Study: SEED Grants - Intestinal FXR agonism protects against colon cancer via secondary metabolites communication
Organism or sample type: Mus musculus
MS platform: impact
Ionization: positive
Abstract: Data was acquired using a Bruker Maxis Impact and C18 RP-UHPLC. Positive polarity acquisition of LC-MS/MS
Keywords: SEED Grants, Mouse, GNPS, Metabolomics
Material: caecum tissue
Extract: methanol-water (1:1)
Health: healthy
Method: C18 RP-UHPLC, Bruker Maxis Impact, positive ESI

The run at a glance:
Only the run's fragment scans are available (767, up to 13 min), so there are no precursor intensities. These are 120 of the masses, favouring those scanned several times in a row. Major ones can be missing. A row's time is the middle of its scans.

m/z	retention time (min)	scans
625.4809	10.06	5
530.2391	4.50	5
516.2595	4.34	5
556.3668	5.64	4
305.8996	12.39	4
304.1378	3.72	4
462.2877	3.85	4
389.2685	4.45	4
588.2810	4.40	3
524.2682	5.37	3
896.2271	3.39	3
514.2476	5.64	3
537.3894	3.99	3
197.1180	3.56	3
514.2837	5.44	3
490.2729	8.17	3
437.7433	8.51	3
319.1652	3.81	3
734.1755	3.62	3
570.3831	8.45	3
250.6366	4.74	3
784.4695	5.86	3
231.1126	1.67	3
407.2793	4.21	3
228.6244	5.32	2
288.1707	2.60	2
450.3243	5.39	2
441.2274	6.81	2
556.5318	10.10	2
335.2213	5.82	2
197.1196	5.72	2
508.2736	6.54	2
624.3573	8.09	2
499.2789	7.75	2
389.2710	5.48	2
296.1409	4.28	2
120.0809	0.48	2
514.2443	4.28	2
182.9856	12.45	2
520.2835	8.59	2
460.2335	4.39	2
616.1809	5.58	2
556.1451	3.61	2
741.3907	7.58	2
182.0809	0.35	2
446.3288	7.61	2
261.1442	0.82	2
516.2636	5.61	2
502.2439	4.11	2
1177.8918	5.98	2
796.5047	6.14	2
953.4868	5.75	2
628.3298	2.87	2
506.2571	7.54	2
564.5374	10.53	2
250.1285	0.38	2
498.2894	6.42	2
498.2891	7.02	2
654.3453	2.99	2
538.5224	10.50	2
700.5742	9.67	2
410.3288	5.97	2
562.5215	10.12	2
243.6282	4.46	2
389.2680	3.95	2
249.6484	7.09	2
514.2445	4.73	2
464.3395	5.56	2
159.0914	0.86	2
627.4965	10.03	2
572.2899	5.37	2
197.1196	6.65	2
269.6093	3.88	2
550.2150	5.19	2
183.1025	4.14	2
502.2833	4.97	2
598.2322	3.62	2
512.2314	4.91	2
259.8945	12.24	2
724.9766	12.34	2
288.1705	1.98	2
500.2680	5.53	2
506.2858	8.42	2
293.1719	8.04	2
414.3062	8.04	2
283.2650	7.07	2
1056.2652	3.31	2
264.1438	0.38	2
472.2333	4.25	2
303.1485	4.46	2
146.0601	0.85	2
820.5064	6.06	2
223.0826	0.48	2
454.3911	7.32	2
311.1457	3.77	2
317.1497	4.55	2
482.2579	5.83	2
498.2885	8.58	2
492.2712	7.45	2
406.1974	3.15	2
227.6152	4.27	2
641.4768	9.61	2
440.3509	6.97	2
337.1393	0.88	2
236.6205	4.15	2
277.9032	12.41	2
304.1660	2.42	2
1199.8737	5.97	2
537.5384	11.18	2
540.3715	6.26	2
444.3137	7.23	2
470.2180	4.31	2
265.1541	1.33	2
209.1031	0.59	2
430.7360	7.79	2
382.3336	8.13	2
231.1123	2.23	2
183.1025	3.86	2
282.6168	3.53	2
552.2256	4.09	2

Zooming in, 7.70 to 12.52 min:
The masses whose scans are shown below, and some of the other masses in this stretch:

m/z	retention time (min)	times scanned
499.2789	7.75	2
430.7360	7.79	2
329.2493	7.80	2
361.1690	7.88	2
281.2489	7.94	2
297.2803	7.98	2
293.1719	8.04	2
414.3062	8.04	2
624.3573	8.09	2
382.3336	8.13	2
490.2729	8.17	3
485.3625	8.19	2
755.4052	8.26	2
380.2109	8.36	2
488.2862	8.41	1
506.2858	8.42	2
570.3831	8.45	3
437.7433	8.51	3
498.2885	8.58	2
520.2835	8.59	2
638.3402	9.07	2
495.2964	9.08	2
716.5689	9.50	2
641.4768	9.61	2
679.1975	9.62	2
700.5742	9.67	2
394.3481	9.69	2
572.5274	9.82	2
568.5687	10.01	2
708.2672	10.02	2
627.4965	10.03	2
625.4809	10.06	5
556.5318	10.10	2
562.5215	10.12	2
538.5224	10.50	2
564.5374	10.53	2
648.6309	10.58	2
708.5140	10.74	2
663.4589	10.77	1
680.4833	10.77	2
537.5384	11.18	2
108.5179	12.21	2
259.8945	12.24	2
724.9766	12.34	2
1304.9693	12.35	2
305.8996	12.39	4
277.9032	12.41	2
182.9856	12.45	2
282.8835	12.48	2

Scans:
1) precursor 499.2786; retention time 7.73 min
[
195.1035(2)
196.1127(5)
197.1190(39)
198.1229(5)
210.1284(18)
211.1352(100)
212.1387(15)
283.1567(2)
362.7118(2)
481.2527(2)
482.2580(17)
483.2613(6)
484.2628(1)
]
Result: Formula candidates: C23H39N4O8+, score 0.09.

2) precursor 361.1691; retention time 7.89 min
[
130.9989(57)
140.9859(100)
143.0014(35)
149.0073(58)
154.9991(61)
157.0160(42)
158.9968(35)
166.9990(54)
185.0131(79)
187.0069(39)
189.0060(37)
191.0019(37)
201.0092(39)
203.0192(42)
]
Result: Reads as metal adduct ion. A better scan would help confirm this. Estimated probability 0.81.

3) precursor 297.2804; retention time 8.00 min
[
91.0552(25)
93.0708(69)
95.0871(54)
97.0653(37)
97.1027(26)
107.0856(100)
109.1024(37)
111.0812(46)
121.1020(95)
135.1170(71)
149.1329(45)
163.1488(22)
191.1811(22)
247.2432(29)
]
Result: C19H37O2+; most likely C19H36O2 as [M+H]+. No structure assigned. Estimated probability 0.81. Class: Fatty Acyls.
Peak formulas, by exact mass: 91.0552 C7H7+; 93.0708 C7H9+; 95.0871 C7H11+; 97.0653 C6H9O+; 97.1027 C7H13+; 107.0856 C8H11+; 109.1024 C8H13+; 111.0812 C7H11O+; 121.1020 C9H13+; 135.1170 C10H15+; 149.1329 C11H17+; 163.1488 C12H19+; 247.2432 C18H31+

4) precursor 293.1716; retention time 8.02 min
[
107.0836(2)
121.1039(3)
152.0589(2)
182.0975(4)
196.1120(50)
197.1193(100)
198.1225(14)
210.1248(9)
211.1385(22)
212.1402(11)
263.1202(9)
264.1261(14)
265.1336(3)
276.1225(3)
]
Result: Formula candidates: C16H25N2OS+, score 0.08.

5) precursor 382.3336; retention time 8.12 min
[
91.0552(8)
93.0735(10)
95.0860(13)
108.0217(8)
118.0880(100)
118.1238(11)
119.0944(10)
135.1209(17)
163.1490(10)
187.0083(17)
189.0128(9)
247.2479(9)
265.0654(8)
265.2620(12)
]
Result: C23H44NO3+; most likely C23H43NO3 as [M+H]+. No structure assigned. Estimated probability 0.87. Class: Carboxylic acids and derivatives.
Peak formulas, by exact mass: 91.0552 C7H7+; 95.0860 C7H11+; 118.0880 C5H12NO2+; 118.1238 C6H16NO+; 163.1490 C12H19+

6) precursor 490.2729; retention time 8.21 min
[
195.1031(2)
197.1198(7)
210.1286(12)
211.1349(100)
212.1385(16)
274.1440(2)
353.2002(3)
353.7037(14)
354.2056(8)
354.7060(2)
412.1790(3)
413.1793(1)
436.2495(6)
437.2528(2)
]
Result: Formula candidates: C29H36N3O4+, score 0.09.

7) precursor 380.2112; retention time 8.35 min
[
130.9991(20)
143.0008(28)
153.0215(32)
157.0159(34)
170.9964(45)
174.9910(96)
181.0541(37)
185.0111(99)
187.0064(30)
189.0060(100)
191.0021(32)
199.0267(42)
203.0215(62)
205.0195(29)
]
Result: Reads as metal adduct ion. Estimated probability 0.60.

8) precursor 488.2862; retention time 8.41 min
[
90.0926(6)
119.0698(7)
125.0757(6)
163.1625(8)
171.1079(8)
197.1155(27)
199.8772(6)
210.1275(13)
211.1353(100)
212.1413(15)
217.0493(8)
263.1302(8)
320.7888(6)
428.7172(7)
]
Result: Low-mass fragments fit 119.0698 C5H11O3+, 90.0926 C4H12NO+.

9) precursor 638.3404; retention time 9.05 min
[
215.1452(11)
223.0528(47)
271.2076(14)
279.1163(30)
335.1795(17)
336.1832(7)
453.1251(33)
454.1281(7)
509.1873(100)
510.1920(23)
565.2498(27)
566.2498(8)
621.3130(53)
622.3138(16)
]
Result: Tentatively CC(C)(C)c1ccc(OP2OCC3(CO2)COP(=O)(Oc2ccc(C(C)(C)C)cc2C(C)(C)C)OC3)c(C(C)(C)C)c1 (C33H50O7P2, [M+NH4]+). Estimated probability 0.54.
Peak formulas, by exact mass: 215.1452 C15H19O+; 223.0528 C11H12O3P+; 271.2076 C19H27O+; 453.1251 C21H27O7P2+; 509.1873 C25H35O7P2+; 565.2498 C29H43O7P2+ loss of C4H11N; 566.2498 C28H42NO7P2+ loss of C5H12; 621.3130 C33H51O7P2+ loss of NH3
Ranked candidates for C33H50O7P2 [M+NH4]+: CC(C)(C)c1ccc(OP2OCC3(CO2)COP(=O)(Oc2ccc(C(C)(C)C)cc2C(C)(C)C)OC3)c(C(C)(C)C)c1 0.54; not listed 0.46

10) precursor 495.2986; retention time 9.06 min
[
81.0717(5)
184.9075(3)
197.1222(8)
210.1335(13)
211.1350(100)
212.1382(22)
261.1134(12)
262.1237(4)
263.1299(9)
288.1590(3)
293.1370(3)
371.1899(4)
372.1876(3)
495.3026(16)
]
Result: Tentative composition C29H45NaO3P+. Another ion of the same compound would help confirm this. Much of the strong signal is not assigned to this ion.

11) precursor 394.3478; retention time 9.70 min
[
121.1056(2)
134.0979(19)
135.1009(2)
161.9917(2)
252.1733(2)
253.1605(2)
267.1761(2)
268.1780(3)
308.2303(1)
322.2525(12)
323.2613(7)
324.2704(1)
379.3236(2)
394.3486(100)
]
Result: Likely DODPA, CC(C)(C)CC(C)(C)c1ccc(Nc2ccc(C(C)(C)CC(C)(C)C)cc2)cc1 or a close isomer (C28H43N, [M+H]+). Estimated probability 0.74. Class: Benzene and substituted derivatives. A better scan would help confirm this.
Peak formulas, by exact mass: 134.0979 C9H12N+; 322.2525 C23H32N+ loss of C5H12; 324.2704 C23H34N+ loss of C5H10; 394.3486 C28H44N+ (precursor)
Ranked candidates for C28H43N [M+H]+: DODPA, CC(C)(C)CC(C)(C)c1ccc(Nc2ccc(C(C)(C)CC(C)(C)C)cc2)cc1 0.43; CCCCCC(C)(C)c1ccc(Nc2ccc(C(C)(C)CCCCC)cc2)cc1 0.09; CCCC(C)C(C)(C)c1ccc(Nc2ccc(C(C)(C)C(C)CCC)cc2)cc1 0.03; not listed 0.45

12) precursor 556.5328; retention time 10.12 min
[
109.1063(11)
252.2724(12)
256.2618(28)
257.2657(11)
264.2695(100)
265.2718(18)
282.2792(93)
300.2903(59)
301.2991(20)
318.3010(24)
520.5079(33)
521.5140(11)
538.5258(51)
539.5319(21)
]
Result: A weak lead: Cer 34:0;O3, C34H69NO4, [M+H]+. Estimated probability 0.56.
Peak formulas, by exact mass: 264.2695 C18H34N+; 282.2792 C18H36NO+; 300.2903 C18H38NO2+; 318.3010 C18H40NO3+; 520.5079 C34H66NO2+ loss of 2 H2O; 538.5258 C34H68NO3+ loss of H2O

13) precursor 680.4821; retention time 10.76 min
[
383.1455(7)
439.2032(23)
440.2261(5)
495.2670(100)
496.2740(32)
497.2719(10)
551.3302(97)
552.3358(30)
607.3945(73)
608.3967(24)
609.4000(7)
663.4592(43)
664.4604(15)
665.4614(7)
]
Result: [M+NH4]+ of C42H63O4P, probably Tris(2,4-di-tert-butylphenyl)phosphate, CC(C)(C)c1ccc(OP(=O)(Oc2ccc(C(C)(C)C)cc2C(C)(C)C)Oc2ccc(C(C)(C)C)cc2C(C)(C)C)c(C(C)(C)C)c1. Estimated probability 0.80.
Peak formulas, by exact mass: 439.2032 C26H32O4P+; 495.2670 C30H40O4P+; 551.3302 C34H48O4P+; 607.3945 C38H56O4P+ loss of C4H11N; 663.4592 C42H64O4P+ loss of NH3
Ranked candidates for C42H63O4P [M+NH4]+: Tris(2,4-di-tert-butylphenyl)phosphate, CC(C)(C)c1ccc(OP(=O)(Oc2ccc(C(C)(C)C)cc2C(C)(C)C)Oc2ccc(C(C)(C)C)cc2C(C)(C)C)c(C(C)(C)C)c1 0.80; not listed 0.20

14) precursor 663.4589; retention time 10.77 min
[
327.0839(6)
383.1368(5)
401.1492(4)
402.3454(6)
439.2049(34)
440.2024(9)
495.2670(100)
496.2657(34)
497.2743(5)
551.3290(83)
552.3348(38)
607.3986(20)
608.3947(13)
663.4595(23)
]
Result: Comes out with scan 13, and together they fit one molecule, C42H63O4P, as [M+NH4]+ there and [M+H]+ here. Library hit: Tris(2,4-di-tert-butylphenyl)phosphate; C42H63O4P; [M+H]+; CC(C)(C)c1ccc(OP(=O)(Oc2ccc(C(C)(C)C)cc2C(C)(C)C)Oc2ccc(C(C)(C)C)cc2C(C)(C)C)c(C(C)(C)C)c1. (Organic acids and derivatives / Organic phosphoric acids and derivatives).
Peak formulas, by exact mass: 439.2049 C26H32O4P+; 495.2670 C30H40O4P+; 551.3290 C34H48O4P+; 663.4595 C42H64O4P+ (precursor)

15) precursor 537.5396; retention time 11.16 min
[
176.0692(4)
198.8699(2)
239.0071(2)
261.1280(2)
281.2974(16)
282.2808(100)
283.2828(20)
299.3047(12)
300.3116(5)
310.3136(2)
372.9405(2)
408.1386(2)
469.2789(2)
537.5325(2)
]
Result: [M+H]+ of C34H68N2O2; a weak lead is N-[2-(hexadecanoylamino)ethyl]hexadecanamide, CCCCCCCCCCCCCCCC(=O)NCCNC(=O)CCCCCCCCCCCCCCC or something close to it. Estimated probability 0.67. Class: Fatty Acyls.
Peak formulas, by exact mass: 281.2974 C18H37N2+; 282.2808 C18H36NO+; 299.3047 C18H39N2O+; 537.5325 C34H69N2O2+ (precursor)

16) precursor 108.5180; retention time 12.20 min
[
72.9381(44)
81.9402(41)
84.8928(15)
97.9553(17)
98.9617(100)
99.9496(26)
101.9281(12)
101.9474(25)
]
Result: Reads as inorganic or metal-containing ion. Estimated probability 0.80.

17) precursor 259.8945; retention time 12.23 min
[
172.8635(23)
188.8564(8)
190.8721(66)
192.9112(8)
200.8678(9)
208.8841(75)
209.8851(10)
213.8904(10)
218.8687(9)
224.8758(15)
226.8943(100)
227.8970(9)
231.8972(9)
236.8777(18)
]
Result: Reads as inorganic or metal-containing ion. Estimated probability 0.80.

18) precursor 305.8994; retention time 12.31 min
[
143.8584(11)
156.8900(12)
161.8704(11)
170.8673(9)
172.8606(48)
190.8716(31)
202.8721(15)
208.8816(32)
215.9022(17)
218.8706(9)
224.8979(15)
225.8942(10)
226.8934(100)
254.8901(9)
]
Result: Reads as inorganic or metal-containing ion. Estimated probability 0.80.

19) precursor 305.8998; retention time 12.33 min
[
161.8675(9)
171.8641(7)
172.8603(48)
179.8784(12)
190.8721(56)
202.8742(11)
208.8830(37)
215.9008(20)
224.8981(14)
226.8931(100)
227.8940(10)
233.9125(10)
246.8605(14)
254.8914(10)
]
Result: Reads as inorganic or metal-containing ion. Estimated probability 0.80.

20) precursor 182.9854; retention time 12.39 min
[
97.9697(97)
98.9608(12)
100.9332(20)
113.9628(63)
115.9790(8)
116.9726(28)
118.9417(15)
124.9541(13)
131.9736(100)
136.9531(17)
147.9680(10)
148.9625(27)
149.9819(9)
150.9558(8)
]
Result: Reads as inorganic or metal-containing ion. Estimated probability 0.80.

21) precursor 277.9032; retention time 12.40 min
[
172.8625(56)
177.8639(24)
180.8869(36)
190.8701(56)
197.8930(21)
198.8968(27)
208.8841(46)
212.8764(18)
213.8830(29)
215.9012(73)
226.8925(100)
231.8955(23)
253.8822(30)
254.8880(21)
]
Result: Reads as inorganic or metal-containing ion. Estimated probability 0.80.

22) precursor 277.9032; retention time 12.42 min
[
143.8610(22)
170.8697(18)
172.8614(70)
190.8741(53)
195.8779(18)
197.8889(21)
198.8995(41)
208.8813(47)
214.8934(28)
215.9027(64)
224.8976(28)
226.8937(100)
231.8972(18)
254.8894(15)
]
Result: Reads as inorganic or metal-containing ion. Estimated probability 0.80.

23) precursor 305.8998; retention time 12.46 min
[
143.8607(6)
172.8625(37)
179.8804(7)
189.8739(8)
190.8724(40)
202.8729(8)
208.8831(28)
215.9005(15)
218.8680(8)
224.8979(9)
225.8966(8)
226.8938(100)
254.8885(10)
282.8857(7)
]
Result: Reads as inorganic or metal-containing ion. Estimated probability 0.80.

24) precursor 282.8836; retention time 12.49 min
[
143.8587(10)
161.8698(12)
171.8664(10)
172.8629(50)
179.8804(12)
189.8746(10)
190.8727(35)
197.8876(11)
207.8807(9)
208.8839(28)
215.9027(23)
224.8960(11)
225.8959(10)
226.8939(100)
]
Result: Reads as inorganic or metal-containing ion. Estimated probability 0.80.

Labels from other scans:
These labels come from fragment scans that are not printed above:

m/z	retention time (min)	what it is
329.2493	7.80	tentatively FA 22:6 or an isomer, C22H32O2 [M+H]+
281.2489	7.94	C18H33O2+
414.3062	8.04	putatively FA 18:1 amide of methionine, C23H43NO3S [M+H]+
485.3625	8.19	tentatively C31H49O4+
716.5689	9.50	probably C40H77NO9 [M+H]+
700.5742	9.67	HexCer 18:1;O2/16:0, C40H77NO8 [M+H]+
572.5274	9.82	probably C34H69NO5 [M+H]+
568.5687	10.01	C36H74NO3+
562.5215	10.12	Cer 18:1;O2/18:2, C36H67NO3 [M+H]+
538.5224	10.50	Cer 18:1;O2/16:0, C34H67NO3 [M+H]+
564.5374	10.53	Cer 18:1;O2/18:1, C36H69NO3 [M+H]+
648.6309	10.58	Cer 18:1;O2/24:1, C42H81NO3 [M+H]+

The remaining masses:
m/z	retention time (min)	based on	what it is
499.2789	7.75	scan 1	no label
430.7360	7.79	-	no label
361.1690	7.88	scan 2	probably a metal adduct ion
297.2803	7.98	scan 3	probably C19H36O2 [M+H]+
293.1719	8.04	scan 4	no label
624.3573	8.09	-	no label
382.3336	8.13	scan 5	probably C23H43NO3 [M+H]+
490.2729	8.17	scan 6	no label
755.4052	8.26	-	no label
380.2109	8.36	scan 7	probably a metal adduct ion
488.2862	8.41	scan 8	no label
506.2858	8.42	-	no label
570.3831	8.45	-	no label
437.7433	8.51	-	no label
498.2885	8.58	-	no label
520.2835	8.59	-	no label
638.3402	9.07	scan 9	tentatively CC(C)(C)c1ccc(OP2OCC3(CO2)COP(=O)(Oc2ccc(C(C)(C)C)cc2C(C)(C)C)OC3)c(C(C)(C)C)c1, C33H50O7P2 [M+NH4]+, usually a lab contaminant
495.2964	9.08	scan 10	tentatively C29H45NaO3P+ (the spectrum may be mixed)
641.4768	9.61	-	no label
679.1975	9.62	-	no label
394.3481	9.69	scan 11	likely DODPA or an isomer, C28H43N [M+H]+, usually a lab contaminant
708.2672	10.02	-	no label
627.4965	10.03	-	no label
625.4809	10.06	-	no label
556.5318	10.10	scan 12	tentatively Cer 34:0;O3, C34H69NO4 [M+H]+
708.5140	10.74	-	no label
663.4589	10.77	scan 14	putatively Tris(2,4-di-tert-butylphenyl)phosphate, C42H63O4P [M+H]+, usually a lab contaminant
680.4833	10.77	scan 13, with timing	probably [M+NH4]+ of the molecule that gives 663.4589 (putatively Tris(2,4-di-tert-butylphenyl)phosphate), usually a lab contaminant
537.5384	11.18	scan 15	tentatively N-[2-(hexadecanoylamino)ethyl]hexadecanamide or an isomer, C34H68N2O2 [M+H]+, usually a lab contaminant
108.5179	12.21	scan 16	probably an inorganic or metal-containing ion
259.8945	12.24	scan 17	probably an inorganic or metal-containing ion
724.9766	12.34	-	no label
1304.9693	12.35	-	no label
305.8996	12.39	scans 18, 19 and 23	probably an inorganic or metal-containing ion
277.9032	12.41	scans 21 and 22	probably an inorganic or metal-containing ion
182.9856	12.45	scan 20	probably an inorganic or metal-containing ion
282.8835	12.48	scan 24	probably an inorganic or metal-containing ion

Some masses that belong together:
- At 10.77 min, 2 masses probably come from one molecule, putatively Tris(2,4-di-tert-butylphenyl)phosphate (C42H63O4P), usually a lab contaminant: 663.4589 [M+H]+ and 680.4833 [M+NH4]+.